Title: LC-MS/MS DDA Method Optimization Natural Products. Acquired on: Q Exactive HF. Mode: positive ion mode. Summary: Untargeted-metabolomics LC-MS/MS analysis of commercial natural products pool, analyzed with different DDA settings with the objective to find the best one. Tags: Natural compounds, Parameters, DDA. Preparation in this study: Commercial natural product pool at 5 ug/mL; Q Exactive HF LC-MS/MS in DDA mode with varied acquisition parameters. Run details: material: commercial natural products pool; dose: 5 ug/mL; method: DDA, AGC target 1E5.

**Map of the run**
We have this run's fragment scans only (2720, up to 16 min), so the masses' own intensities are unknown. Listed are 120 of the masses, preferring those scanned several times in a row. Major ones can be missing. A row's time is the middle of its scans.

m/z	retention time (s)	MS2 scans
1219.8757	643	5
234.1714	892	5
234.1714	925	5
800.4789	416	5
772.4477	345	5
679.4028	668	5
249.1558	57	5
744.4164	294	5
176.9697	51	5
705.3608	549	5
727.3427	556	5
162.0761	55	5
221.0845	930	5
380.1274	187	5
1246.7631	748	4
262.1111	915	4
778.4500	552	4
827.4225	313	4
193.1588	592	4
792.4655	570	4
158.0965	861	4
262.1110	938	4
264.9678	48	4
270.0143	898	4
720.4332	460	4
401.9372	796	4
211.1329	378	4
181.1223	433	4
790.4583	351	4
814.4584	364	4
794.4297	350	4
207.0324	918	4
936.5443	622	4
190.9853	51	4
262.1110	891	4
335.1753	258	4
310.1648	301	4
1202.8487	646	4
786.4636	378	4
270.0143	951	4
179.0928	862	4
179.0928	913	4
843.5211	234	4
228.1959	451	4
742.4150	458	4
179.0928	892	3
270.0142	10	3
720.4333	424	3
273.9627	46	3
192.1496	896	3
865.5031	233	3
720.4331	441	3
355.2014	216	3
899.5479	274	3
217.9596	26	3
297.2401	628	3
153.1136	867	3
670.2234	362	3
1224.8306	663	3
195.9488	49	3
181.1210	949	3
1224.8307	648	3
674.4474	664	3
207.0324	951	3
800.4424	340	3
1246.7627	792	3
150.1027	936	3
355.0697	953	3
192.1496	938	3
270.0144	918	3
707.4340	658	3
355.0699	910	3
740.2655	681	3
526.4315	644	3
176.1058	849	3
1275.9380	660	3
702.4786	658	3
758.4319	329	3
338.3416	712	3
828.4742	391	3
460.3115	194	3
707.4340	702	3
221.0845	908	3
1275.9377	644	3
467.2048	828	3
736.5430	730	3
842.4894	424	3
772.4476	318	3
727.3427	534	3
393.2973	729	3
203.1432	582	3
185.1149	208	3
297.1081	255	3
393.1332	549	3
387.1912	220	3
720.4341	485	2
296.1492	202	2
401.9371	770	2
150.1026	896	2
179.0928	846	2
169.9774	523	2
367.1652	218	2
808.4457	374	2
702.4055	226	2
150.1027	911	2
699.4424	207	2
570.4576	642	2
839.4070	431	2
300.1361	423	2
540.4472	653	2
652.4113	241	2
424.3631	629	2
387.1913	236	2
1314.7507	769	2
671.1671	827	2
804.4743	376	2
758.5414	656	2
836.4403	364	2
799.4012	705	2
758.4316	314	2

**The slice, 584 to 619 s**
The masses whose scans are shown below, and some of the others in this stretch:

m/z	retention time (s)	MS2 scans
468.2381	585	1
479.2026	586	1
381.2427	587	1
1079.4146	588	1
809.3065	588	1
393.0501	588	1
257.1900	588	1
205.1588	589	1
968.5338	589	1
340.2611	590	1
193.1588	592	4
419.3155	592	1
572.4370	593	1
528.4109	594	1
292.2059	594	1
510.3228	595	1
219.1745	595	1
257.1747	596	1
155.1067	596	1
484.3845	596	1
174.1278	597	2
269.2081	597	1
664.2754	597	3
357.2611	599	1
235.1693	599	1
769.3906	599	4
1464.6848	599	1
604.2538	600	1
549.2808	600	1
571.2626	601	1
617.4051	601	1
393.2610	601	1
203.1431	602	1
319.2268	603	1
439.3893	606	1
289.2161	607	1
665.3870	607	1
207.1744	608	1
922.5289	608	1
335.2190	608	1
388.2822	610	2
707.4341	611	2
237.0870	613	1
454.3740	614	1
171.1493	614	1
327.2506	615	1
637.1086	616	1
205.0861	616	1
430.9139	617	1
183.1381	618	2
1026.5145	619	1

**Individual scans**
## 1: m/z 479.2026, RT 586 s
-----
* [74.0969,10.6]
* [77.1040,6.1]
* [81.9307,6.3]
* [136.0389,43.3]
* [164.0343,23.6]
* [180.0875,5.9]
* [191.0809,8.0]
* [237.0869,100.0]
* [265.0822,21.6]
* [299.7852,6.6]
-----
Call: Tentatively Antimycin A6a, CCC1C(=O)OC(C)C(NC(=O)c2cccc(NC=O)c2O)C(=O)OC(C)C1OC(=O)C(C)C or a related isomer (C23H30N2O9, [M+H]+). Likely class: Benzene and substituted derivatives.
Ranked candidates for C23H30N2O9 [M+H]+:
Antimycin A6a, CCC1C(=O)OC(C)C(NC(=O)c2cccc(NC=O)c2O)C(=O)OC(C)C1OC(=O)C(C)C, p=0.18
CCCC(=O)OC1C(C)OC(=O)C(NC(=O)c2cccc(NC=O)c2O)C(C)OC(=O)C1CC, p=0.10
CC(C)CC(=O)OC1C(C)OC(=O)C(NC(=O)c2cccc(NC=O)c2O)C(C)OC(=O)C1C, p=0.04
CCC1C(=O)OC(C)C(NC(=O)c2cccc(NC=O)c2O)C(=O)OC(C)C1CCCC(=O)O, p=0.04
CCCCC1C(=O)OC(C)C(NC(=O)c2cccc(NC=O)c2O)C(=O)OC(C)C1OC(C)=O, p=0.03
other, p=0.61
Peak assignments:
m/z 74.0969 C4H12N+
m/z 136.0389 C7H6NO2+
m/z 164.0343 C8H6NO3+
m/z 180.0875 C6H14NO5+
m/z 191.0809 C10H11N2O2+
m/z 237.0869 C11H13N2O4+
m/z 265.0822 C12H13N2O5+

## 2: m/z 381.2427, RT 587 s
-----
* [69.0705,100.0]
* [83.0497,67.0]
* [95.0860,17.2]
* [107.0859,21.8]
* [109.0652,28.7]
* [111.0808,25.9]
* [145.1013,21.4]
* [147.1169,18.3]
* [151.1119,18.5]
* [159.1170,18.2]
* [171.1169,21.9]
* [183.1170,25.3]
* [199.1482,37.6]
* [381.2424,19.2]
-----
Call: The ion is C25H33O3+.
Peak assignments:
m/z 69.0705 C5H9+
m/z 83.0497 C5H7O+
m/z 95.0860 C7H11+
m/z 107.0859 C8H11+
m/z 109.0652 C7H9O+
m/z 111.0808 C7H11O+
m/z 145.1013 C11H13+
m/z 147.1169 C11H15+
m/z 151.1119 C10H15O+
m/z 159.1170 C12H15+
m/z 171.1169 C13H15+
m/z 183.1170 C14H15+
m/z 199.1482 C15H19+
m/z 381.2424 precursor

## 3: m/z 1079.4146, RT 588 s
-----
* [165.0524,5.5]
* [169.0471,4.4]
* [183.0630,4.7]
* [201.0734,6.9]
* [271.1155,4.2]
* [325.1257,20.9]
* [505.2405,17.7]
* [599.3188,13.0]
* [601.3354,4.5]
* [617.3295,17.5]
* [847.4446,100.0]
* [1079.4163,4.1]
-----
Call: Putatively Fidaxomicin (C52H74Cl2O18, [M+Na]+): CCc1c(Cl)c(O)c(Cl)c(O)c1C(=O)OC1C(C)OC(OCC2=CC=CCC(O)C(C)=CC(CC)C(OC3OC(C)(C)C(OC(=O)C(C)C)C(O)C3O)C(C)=CC(C)=CCC(C(C)O)OC2=O)C(OC)C1O Stereochemistry is not determined.
Peak assignments:
m/z 165.0524 C7H10NaO3+
m/z 169.0471 C6H10NaO4+
m/z 183.0630 C7H12NaO4+
m/z 201.0734 C7H14NaO5+
m/z 271.1155 C11H20NaO6+
m/z 325.1257 C14H22NaO7+
m/z 1079.4163 precursor

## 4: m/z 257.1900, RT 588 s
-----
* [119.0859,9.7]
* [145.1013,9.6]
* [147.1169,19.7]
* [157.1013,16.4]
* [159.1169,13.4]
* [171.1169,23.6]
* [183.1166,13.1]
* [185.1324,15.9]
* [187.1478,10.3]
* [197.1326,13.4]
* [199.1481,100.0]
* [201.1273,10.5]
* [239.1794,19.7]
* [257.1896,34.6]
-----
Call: The ion is C18H25O+.
Peak assignments:
m/z 119.0859 C9H11+
m/z 145.1013 C11H13+
m/z 147.1169 C11H15+
m/z 157.1013 C12H13+
m/z 159.1169 C12H15+
m/z 171.1169 C13H15+
m/z 183.1166 C14H15+
m/z 185.1324 C14H17+
m/z 187.1478 C14H19+
m/z 197.1326 C15H17+
m/z 199.1481 C15H19+
m/z 201.1273 C14H17O+
m/z 239.1794 C18H23+
m/z 257.1896 precursor

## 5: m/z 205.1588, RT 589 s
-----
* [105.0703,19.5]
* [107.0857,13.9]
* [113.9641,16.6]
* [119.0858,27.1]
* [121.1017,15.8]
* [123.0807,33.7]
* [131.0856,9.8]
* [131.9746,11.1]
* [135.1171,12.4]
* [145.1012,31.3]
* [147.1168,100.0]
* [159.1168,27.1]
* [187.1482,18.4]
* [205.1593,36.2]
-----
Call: The ion is C14H21O+.
Peak assignments:
m/z 105.0703 C8H9+
m/z 107.0857 C8H11+
m/z 119.0858 C9H11+
m/z 121.1017 C9H13+
m/z 123.0807 C8H11O+
m/z 131.0856 C10H11+
m/z 135.1171 C10H15+
m/z 145.1012 C11H13+
m/z 147.1168 C11H15+
m/z 159.1168 C12H15+
m/z 187.1482 C14H19+
m/z 205.1593 precursor

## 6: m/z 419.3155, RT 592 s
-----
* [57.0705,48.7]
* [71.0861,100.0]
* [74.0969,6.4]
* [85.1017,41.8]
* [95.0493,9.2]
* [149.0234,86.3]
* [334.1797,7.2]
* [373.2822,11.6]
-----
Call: Ion C26H43O4+, likely [M+H]+ of C26H42O4; structure open. Likely class: Benzene and substituted derivatives.
Peak assignments:
m/z 57.0705 C4H9+
m/z 71.0861 C5H11+
m/z 85.1017 C6H13+
m/z 95.0493 C6H7O+
m/z 149.0234 C8H5O3+

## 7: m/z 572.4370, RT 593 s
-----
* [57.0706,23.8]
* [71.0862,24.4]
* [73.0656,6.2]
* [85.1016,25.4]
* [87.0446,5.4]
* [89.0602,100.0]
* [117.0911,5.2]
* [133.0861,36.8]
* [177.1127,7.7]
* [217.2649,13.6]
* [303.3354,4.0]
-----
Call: Tentatively CCCCCCCCCCOCCOCCOCCOCCOCCOCCOCCOCCOCCO or a related isomer (C28H58O10, [M+NH4]+). Likely class: Organooxygen compounds.
Peak assignments:
m/z 57.0706 C4H9+
m/z 71.0862 C5H11+
m/z 73.0656 C4H9O+
m/z 85.1016 C6H13+
m/z 87.0446 C4H7O2+
m/z 89.0602 C4H9O2+
m/z 117.0911 C6H13O2+
m/z 133.0861 C6H13O3+
m/z 177.1127 C8H17O4+

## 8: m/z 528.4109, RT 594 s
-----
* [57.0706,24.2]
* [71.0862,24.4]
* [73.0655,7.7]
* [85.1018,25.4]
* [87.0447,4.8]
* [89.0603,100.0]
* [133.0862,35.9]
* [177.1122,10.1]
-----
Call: Likely CCCCCCCCCCOCCOCCOCCOCCOCCOCCOCCOCCO or a close isomer (C26H54O9, [M+NH4]+). Likely class: Organooxygen compounds.
Peak assignments:
m/z 57.0706 C4H9+
m/z 71.0862 C5H11+
m/z 73.0655 C4H9O+
m/z 85.1018 C6H13+
m/z 87.0447 C4H7O2+
m/z 89.0603 C4H9O2+
m/z 133.0862 C6H13O3+
m/z 177.1122 C8H17O4+

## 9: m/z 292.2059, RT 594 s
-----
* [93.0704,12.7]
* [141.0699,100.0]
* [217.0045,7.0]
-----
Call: The ion is C21H26N+. Likely class: Naphthalenes.
Peak assignments:
m/z 93.0704 C7H9+
m/z 141.0699 C11H9+

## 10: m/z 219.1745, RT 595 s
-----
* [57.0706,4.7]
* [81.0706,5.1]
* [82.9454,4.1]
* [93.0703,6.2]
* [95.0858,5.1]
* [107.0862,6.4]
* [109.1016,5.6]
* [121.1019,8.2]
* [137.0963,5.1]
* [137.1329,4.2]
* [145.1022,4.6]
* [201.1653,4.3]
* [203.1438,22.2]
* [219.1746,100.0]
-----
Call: Ion C15H23O+, likely [M+H]+ of C15H22O; structure open.
Ranked candidates for C15H22O [M+H]+:
beta-Sinensal, C=CC(=C)CCC=C(C)CCC=C(C)C=O, p=0.34
3,7,11-trimethyldodeca-1,6,10-trien-4-yn-3-ol, C=CC(C)(O)C#CC=C(C)CCC=C(C)C, p=0.04
other, p=0.62
Peak assignments:
m/z 57.0706 C4H9+
m/z 81.0706 C6H9+
m/z 93.0703 C7H9+
m/z 95.0858 C7H11+
m/z 107.0862 C8H11+
m/z 109.1016 C8H13+
m/z 121.1019 C9H13+
m/z 137.0963 C9H13O+
m/z 137.1329 C10H17+
m/z 145.1022 C11H13+
m/z 203.1438 C14H19O+
m/z 219.1746 precursor

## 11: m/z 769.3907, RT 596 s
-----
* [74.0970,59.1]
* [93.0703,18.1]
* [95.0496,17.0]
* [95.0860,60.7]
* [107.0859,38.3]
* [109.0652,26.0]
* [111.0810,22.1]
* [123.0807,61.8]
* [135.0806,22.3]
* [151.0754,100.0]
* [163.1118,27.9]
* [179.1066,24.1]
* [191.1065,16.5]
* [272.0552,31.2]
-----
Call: Ion C41H57N2O12+, likely [M+H]+ of C41H56N2O12; structure open.
Ranked candidates for C41H56N2O12 [M+H]+:
CCN(CC)C(=O)COc1cc2c(O)c3c(O)c(C)c4c(c13)C(=O)C(C)(OC=CC(OC)C(C)C(O)C(C)C(O)C(C)C(O)C(C)C=CC=C(C)C(=O)N2)O4, p=0.29
CCCNCc1c2c(O)c3c(O)c(C)c4c(c3c1O)C(=O)C(C)(OC=CC(OC)C(C)C(OC(C)=O)C(C)C(O)C(C)C(O)C(C)C=CC=C(C)C(=O)N2)O4, p=0.07
other, p=0.64
Peak assignments:
m/z 74.0970 C4H12N+
m/z 93.0703 C7H9+
m/z 95.0496 C6H7O+
m/z 95.0860 C7H11+
m/z 107.0859 C8H11+
m/z 109.0652 C7H9O+
m/z 111.0810 C7H11O+
m/z 123.0807 C8H11O+
m/z 135.0806 C9H11O+
m/z 151.0754 C9H11O2+
m/z 163.1118 C11H15O+
m/z 179.1066 C11H15O2+
m/z 191.1065 C12H15O2+
m/z 272.0552 C14H10NO5+

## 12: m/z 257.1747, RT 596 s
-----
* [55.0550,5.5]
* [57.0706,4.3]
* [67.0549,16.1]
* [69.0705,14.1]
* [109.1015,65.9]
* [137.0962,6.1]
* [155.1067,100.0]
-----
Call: Ion C14H25O4+, likely [M+H]+ of C14H24O4; structure open.
Peak assignments:
m/z 55.0550 C4H7+
m/z 57.0706 C4H9+
m/z 67.0549 C5H7+
m/z 69.0705 C5H9+
m/z 109.1015 C8H13+
m/z 137.0962 C9H13O+
m/z 155.1067 C9H15O2+

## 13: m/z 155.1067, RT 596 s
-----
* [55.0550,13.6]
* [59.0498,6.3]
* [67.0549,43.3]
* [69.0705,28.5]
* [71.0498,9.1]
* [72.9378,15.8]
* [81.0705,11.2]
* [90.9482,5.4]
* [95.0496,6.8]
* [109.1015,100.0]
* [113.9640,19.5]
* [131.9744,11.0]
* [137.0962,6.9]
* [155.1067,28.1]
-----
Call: Ion C9H15O2+, likely [M+H]+ of C9H14O2; structure open.
Peak assignments:
m/z 55.0550 C4H7+
m/z 59.0498 C3H7O+
m/z 67.0549 C5H7+
m/z 69.0705 C5H9+
m/z 71.0498 C4H7O+
m/z 81.0705 C6H9+
m/z 95.0496 C6H7O+
m/z 109.1015 C8H13+
m/z 137.0962 C9H13O+
m/z 155.1067 precursor

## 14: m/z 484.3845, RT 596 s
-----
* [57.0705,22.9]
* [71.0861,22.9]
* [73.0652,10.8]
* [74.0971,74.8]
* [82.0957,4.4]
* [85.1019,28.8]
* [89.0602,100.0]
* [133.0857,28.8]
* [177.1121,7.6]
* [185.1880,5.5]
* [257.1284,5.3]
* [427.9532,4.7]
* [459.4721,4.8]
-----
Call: The ion is C24H54NO8+.
Peak assignments:
m/z 57.0705 C4H9+
m/z 71.0861 C5H11+
m/z 73.0652 C4H9O+
m/z 85.1019 C6H13+
m/z 89.0602 C4H9O2+
m/z 133.0857 C6H13O3+
m/z 177.1121 C8H17O4+

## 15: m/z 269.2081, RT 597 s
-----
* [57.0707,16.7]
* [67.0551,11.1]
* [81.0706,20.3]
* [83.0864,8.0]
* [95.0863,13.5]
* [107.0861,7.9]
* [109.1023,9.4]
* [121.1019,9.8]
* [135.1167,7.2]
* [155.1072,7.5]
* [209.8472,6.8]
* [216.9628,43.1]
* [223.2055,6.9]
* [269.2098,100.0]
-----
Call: No annotation.

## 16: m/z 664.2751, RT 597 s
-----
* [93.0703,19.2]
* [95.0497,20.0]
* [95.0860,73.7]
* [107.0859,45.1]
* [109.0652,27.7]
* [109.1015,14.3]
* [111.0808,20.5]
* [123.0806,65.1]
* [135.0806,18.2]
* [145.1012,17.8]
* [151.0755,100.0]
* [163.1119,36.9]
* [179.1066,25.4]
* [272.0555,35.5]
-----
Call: The ion is C36H42NO11+.
Peak assignments:
m/z 93.0703 C7H9+
m/z 95.0497 C6H7O+
m/z 95.0860 C7H11+
m/z 107.0859 C8H11+
m/z 109.0652 C7H9O+
m/z 109.1015 C8H13+
m/z 111.0808 C7H11O+
m/z 123.0806 C8H11O+
m/z 135.0806 C9H11O+
m/z 145.1012 C11H13+
m/z 151.0755 C9H11O2+
m/z 163.1119 C11H15O+
m/z 179.1066 C11H15O2+
m/z 272.0555 C14H10NO5+

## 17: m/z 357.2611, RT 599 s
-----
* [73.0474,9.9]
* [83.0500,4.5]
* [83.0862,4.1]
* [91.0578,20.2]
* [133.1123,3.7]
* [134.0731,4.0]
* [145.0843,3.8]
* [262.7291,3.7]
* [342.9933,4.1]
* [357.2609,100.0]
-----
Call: The ion is C18H38NaO5+. This ion alone may not settle the call.

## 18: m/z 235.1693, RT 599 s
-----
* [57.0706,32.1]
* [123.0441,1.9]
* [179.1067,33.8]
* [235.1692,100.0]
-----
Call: [M+H]+ of C15H22O2; best candidate, uncertain: 3,5-Ditert-butyl-4-hydroxybenzaldehyde, CC(C)(C)c1cc(C=O)cc(C(C)(C)C)c1O.
Ranked candidates for C15H22O2 [M+H]+:
3,5-Ditert-butyl-4-hydroxybenzaldehyde, CC(C)(C)c1cc(C=O)cc(C(C)(C)C)c1O, p=0.59
3,5-Di-tert-butylsalicylaldehyde, CC(C)(C)c1cc(C=O)c(O)c(C(C)(C)C)c1, p=0.06
other, p=0.35
Peak assignments:
m/z 57.0706 C4H9+
m/z 123.0441 C7H7O2+
m/z 179.1067 C11H15O2+
m/z 235.1692 precursor

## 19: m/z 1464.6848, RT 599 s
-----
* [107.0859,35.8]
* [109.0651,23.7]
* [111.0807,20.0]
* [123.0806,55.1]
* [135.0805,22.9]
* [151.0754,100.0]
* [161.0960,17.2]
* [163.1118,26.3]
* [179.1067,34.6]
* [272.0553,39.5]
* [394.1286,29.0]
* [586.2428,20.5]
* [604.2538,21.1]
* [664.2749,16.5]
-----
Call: Small ions: 163.1118 C11H15O+, 161.0960 C11H13O+, 135.0805 C9H11O+, 123.0806 C8H11O+, 111.0807 C7H11O+, 109.0651 C7H9O+, 107.0859 C8H11+.

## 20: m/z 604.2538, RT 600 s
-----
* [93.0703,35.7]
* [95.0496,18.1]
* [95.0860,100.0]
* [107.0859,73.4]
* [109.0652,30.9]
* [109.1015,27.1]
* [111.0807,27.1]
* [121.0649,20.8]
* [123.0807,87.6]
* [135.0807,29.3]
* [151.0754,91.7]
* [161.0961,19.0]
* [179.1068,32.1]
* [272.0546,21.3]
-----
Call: Tentative composition C34H38NO9+.
Ranked candidates for C34H41NO11 [M+H-2H2O]+:
Demethyl-desacetyl-rifamycin S, CC1=CC=CC(C)C(O)C(C)C(O)C(C)C(O)C(C)C(O)C=COC2(C)Oc3c(C)c(O)c4c(c3C2=O)C(=O)C=C(NC1=O)C4=O, p=0.10
other, p=0.90
Peak assignments:
m/z 93.0703 C7H9+
m/z 95.0496 C6H7O+
m/z 95.0860 C7H11+
m/z 107.0859 C8H11+
m/z 109.0652 C7H9O+
m/z 109.1015 C8H13+
m/z 111.0807 C7H11O+
m/z 121.0649 C8H9O+
m/z 123.0807 C8H11O+
m/z 135.0807 C9H11O+
m/z 151.0754 C9H11O2+
m/z 161.0961 C11H13O+
m/z 179.1068 C11H15O2+

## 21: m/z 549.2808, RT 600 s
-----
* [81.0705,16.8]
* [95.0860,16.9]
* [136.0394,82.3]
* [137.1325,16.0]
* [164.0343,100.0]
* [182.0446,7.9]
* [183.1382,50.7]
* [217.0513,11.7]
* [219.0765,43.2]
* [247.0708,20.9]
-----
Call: Neutral formula C28H40N2O9 ([M+H]+); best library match Antimycin A, SMILES CCCCCCC1C(=O)OC(C)C(NC(=O)c2cccc(NC=O)c2O)C(=O)OC(C)C1OC(=O)CC(C)C. (Organic acids and derivatives / Carboxylic acids and derivatives).
Peak assignments:
m/z 81.0705 C6H9+
m/z 95.0860 C7H11+
m/z 136.0394 C7H6NO2+ (*c1cccc(NC=O)c1O)
m/z 137.1325 C10H17+
m/z 164.0343 C8H6NO3+ (*C(=O)c1cccc(NC=O)c1O)
m/z 182.0446 C8H8NO4+
m/z 183.1382 C11H19O2+
m/z 219.0765 C11H11N2O3+
m/z 247.0708 C12H11N2O4+

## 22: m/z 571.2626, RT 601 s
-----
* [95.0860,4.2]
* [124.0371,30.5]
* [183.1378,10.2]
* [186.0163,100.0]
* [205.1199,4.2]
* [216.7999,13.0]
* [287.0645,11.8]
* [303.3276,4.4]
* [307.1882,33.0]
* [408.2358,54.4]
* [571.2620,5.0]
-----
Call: Appears at about the same time as scan 21, and the two masses fit one molecule, C28H40N2O9, as [M+H]+ there and [M+Na]+ here. [M+Na]+ of C28H40N2O9; best candidate, uncertain: Antimycin A, CCCCCCC1C(=O)OC(C)C(NC(=O)c2cccc(NC=O)c2O)C(=O)OC(C)C1OC(=O)CC(C)C. Likely class: Benzene and substituted derivatives.
Ranked candidates for C28H40N2O9 [M+Na]+:
Antimycin A, CCCCCCC1C(=O)OC(C)C(NC(=O)c2cccc(NC=O)c2O)C(=O)OC(C)C1OC(=O)CC(C)C, p=0.65
Antimycin A1a, CCCCCCC1C(=O)OC(C)C(NC(=O)c2cccc(NC=O)c2O)C(=O)OC(C)C1OC(=O)C(C)CC, p=0.14
CCCCCCC1C(=O)OC(C)C(NC(=O)c2cccc(NC=O)c2O)C(=O)OC(C)C1C(C)(CC)C(=O)O, p=0.03
other, p=0.18
Peak assignments:
m/z 95.0860 C7H11+
m/z 124.0371 C4H7NNaO2+
m/z 183.1378 C11H19O2+
m/z 186.0163 C8H5NNaO3+
m/z 205.1199 C11H18NaO2+
m/z 287.0645 C12H12N2NaO5+
m/z 307.1882 C16H28NaO4+
m/z 408.2358 C20H35NNaO6+
m/z 571.2620 precursor

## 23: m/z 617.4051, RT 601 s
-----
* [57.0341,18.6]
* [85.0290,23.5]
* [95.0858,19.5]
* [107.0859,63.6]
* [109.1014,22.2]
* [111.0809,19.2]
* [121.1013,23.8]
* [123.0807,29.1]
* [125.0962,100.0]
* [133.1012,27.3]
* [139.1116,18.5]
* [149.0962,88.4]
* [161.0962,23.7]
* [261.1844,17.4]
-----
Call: Tentative composition C36H57O8+.
Peak assignments:
m/z 57.0341 C3H5O+
m/z 85.0290 C4H5O2+
m/z 95.0858 C7H11+
m/z 107.0859 C8H11+
m/z 109.1014 C8H13+
m/z 111.0809 C7H11O+
m/z 121.1013 C9H13+
m/z 123.0807 C8H11O+
m/z 125.0962 C8H13O+
m/z 133.1012 C10H13+
m/z 139.1116 C9H15O+
m/z 149.0962 C10H13O+
m/z 161.0962 C11H13O+
m/z 261.1844 C17H25O2+

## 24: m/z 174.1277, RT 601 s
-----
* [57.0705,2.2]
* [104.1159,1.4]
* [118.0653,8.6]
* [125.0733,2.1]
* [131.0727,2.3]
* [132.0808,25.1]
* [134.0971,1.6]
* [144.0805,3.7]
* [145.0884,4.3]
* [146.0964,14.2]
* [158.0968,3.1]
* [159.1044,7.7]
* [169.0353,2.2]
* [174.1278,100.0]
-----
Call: Likely 2,2,4-Trimethyl-1,2-dihydroquinoline, CC1=CC(C)(C)Nc2ccccc21 or a close isomer (C12H15N, [M+H]+). Likely class: Quinolines and derivatives.
Ranked candidates for C12H15N [M+H]+:
2,2,4-Trimethyl-1,2-dihydroquinoline, CC1=CC(C)(C)Nc2ccccc21, p=0.47
other, p=0.53
Peak assignments:
m/z 57.0705 C4H9+
m/z 118.0653 C8H8N+
m/z 132.0808 C9H10N+
m/z 134.0971 C9H12N+
m/z 144.0805 C10H10N+
m/z 145.0884 C10H11N+•
m/z 146.0964 C10H12N+
m/z 158.0968 C11H12N+
m/z 159.1044 C11H13N+•
m/z 174.1278 precursor

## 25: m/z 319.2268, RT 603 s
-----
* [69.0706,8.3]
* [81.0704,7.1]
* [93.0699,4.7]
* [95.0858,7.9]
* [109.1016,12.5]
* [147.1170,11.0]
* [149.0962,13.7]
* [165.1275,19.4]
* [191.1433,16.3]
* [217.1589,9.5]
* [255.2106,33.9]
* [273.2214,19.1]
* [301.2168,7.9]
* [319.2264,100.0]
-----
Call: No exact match. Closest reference: 7-hydroxy-1,4a-dimethyl-9-oxo-7-propan-2-yl-2,3,4,4b,5,6,10,10a-octahydrophenanthrene-1-carboxylic acid, CC(C)C1(O)C=C2C(=O)CC3C(C)(C(=O)O)CCCC3(C)C2CC1 ([M+H-H2O]+ 317.2111), shifted by +2.0157 (+H2). Ion formula C20H31O3+. Treat the relationship as a lead only.
Peak assignments:
m/z 81.0704 C6H9+
m/z 93.0699 C7H9+
m/z 95.0858 C7H11+
m/z 109.1016 C8H13+
m/z 147.1170 C11H15+
m/z 149.0962 C10H13O+
m/z 165.1275 C11H17O+
m/z 191.1433 C13H19O+
m/z 217.1589 C15H21O+
m/z 255.2106 C19H27+
m/z 273.2214 C19H29O+
m/z 301.2168 C20H29O2+
m/z 319.2264 precursor

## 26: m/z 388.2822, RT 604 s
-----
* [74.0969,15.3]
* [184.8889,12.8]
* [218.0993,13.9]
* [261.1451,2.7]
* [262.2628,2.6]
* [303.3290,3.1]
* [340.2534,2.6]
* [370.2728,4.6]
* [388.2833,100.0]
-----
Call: Precursor loses H2O to 370.2728. Small ions: 74.0969 C4H12N+.

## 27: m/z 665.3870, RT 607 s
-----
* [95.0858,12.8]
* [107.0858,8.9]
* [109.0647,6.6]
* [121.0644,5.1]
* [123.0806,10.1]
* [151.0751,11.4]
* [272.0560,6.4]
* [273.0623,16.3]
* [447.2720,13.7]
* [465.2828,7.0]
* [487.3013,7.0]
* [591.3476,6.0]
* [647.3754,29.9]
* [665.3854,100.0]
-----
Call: The ion is C34H58NaO11+. Likely class: Fatty Acyls.
Peak assignments:
m/z 95.0858 C7H11+
m/z 107.0858 C8H11+
m/z 109.0647 C7H9O+
m/z 121.0644 C8H9O+
m/z 123.0806 C8H11O+
m/z 151.0751 C9H11O2+
m/z 447.2720 C24H40NaO6+
m/z 465.2828 C24H42NaO7+
m/z 665.3854 precursor

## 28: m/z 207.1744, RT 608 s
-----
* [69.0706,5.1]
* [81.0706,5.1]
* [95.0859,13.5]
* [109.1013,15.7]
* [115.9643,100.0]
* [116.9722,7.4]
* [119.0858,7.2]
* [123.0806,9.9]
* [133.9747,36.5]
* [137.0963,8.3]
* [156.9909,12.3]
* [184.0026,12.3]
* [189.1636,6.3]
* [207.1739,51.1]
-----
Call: Ion C14H23O+, likely [M+H]+ of C14H22O; structure open. Some main peaks are unassigned, so the spectrum may be mixed.

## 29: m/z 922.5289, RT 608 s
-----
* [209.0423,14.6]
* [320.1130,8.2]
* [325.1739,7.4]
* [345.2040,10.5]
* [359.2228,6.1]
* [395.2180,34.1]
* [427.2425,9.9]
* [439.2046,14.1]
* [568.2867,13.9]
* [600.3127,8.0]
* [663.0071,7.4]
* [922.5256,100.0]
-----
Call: The ion is C50H77NNaO13+.
Peak assignments:
m/z 209.0423 C8H10NaO5+
m/z 320.1130 C16H18NO6+
m/z 345.2040 C19H30NaO4+
m/z 359.2228 C22H31O4+
m/z 427.2425 C33H31+
m/z 568.2867 C27H45NaO11+•
m/z 600.3127 C28H49NaO12+•
m/z 922.5256 precursor

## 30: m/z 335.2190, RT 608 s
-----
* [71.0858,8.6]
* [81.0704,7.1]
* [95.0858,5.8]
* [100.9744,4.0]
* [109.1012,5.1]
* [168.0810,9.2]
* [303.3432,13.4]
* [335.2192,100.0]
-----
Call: Tentative composition C18H32NaO4+. This spectrum alone may not be enough to confirm it.

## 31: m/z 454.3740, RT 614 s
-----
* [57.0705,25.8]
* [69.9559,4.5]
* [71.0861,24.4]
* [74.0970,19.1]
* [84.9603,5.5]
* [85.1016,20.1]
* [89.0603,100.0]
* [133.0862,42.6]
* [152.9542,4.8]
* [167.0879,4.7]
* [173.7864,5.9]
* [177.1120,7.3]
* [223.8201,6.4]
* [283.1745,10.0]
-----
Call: Tentatively CCCCCCCCCCCOCCOCCOCCOCCOCCOCCO or a related isomer (C23H48O7, [M+NH4]+). Likely class: Organooxygen compounds.
Peak assignments:
m/z 57.0705 C4H9+
m/z 71.0861 C5H11+
m/z 85.1016 C6H13+
m/z 89.0603 C4H9O2+
m/z 133.0862 C6H13O3+
m/z 177.1120 C8H17O4+

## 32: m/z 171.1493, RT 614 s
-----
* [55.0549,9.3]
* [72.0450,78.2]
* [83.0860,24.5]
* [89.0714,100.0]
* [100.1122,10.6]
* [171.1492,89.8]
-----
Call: Ion C9H19N2O+, likely [M+H]+ of C9H18N2O; structure open.
Ranked candidates for C9H18N2O [M+H]+:
3-Cyclohexyl-1,1-dimethylurea, CN(C)C(=O)NC1CCCCC1, p=0.15
other, p=0.85
Peak assignments:
m/z 55.0549 C4H7+
m/z 72.0450 C3H6NO+
m/z 83.0860 C6H11+
m/z 89.0714 C3H9N2O+
m/z 100.1122 C6H14N+
m/z 171.1492 precursor

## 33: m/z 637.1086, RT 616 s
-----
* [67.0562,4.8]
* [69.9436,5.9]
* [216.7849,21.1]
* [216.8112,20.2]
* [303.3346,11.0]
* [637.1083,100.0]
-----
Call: Reads as inorganic or metal-containing ion.

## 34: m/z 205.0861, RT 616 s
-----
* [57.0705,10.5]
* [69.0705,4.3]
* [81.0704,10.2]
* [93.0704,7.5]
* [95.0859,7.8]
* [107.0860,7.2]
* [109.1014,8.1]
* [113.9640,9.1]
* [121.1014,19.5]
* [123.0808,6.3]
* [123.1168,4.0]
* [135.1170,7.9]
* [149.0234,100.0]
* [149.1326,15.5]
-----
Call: [M+H-H2O]+ of C12H14O4; best candidate, uncertain: Monobutyl phthalate, CCCCOC(=O)c1ccccc1C(=O)O. Likely class: Benzene and substituted derivatives.
Ranked candidates for C12H14O4 [M+H-H2O]+:
Monobutyl phthalate, CCCCOC(=O)c1ccccc1C(=O)O, p=0.56
other, p=0.44
Peak assignments:
m/z 57.0705 C4H9+
m/z 69.0705 C5H9+
m/z 81.0704 C6H9+
m/z 93.0704 C7H9+
m/z 107.0860 C8H11+
m/z 121.1014 C9H13+
m/z 123.0808 C8H11O+
m/z 149.0234 C8H5O3+

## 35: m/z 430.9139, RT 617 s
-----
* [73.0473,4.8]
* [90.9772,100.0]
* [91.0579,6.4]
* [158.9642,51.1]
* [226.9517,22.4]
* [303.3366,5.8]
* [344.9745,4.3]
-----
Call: Reads as salt cluster ion.

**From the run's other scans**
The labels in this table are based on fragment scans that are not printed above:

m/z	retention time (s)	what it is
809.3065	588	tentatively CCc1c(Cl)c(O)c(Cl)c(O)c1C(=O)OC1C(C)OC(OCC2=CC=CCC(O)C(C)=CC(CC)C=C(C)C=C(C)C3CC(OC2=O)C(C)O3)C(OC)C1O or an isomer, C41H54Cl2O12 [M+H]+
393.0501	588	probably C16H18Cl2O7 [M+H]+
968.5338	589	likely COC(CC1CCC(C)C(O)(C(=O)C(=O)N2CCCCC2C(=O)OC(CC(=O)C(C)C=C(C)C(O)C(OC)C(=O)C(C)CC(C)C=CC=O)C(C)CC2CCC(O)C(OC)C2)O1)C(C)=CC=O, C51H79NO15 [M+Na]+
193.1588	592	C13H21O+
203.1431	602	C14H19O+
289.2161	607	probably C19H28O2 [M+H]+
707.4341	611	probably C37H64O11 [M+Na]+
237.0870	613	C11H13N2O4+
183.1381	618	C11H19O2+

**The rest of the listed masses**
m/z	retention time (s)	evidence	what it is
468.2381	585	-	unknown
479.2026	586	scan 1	tentatively Antimycin A6a or an isomer, C23H30N2O9 [M+H]+
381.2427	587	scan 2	C25H33O3+
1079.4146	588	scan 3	putatively Fidaxomicin or an isomer, C52H74Cl2O18 [M+Na]+
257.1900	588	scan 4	C18H25O+
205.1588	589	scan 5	C14H21O+
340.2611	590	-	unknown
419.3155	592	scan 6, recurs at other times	probably C26H42O4 [M+H]+ (perhaps background, or a peak's tail)
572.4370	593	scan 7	tentatively CCCCCCCCCCOCCOCCOCCOCCOCCOCCOCCOCCOCCO or an isomer, C28H58O10 [M+NH4]+, usually a lab contaminant
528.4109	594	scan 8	likely CCCCCCCCCCOCCOCCOCCOCCOCCOCCOCCOCCO or an isomer, C26H54O9 [M+NH4]+, usually a lab contaminant
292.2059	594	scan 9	C21H26N+
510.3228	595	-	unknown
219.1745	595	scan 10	probably C15H22O [M+H]+
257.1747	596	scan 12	probably C14H24O4 [M+H]+
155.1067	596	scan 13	probably C9H14O2 [M+H]+
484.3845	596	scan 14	C24H54NO8+
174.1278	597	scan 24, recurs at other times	likely 2,2,4-Trimethyl-1,2-dihydroquinoline or an isomer, C12H15N [M+H]+, usually a lab contaminant (perhaps background, or a peak's tail)
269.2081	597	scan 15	unknown
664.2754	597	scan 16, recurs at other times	C36H42NO11+ (perhaps background, or a peak's tail)
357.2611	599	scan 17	probably C18H38NaO5+
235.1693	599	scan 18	tentatively 3,5-Ditert-butyl-4-hydroxybenzaldehyde, C15H22O2 [M+H]+, usually a lab contaminant
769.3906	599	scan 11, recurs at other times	probably C41H56N2O12 [M+H]+ (perhaps background, or a peak's tail)
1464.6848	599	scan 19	unknown
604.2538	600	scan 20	tentatively C34H38NO9+
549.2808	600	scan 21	putatively Antimycin A, C28H40N2O9 [M+H]+
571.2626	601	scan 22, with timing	probably [M+Na]+ of the molecule that gives 549.2808 (putatively Antimycin A)
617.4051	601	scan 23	tentatively C36H57O8+
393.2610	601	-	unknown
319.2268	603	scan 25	C20H31O3+
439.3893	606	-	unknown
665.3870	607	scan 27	C34H58NaO11+
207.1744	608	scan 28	probably C14H22O [M+H]+ (the spectrum may be mixed)
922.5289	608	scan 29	C50H77NNaO13+
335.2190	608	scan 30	tentatively C18H32NaO4+
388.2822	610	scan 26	unknown
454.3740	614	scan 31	tentatively CCCCCCCCCCCOCCOCCOCCOCCOCCOCCO or an isomer, C23H48O7 [M+NH4]+, usually a lab contaminant
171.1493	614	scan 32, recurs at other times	probably C9H18N2O [M+H]+ (perhaps background, or a peak's tail)
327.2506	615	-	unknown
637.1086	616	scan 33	probably an inorganic or metal-containing ion
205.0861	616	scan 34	tentatively Monobutyl phthalate, C12H14O4 [M+H-H2O]+, usually a lab contaminant
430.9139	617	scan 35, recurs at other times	probably a salt cluster ion (perhaps background, or a peak's tail)
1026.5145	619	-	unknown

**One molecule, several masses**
- At 600 s, 2 masses probably come from one molecule, putatively Antimycin A (C28H40N2O9): 549.2808 [M+H]+ and 571.2626 [M+Na]+.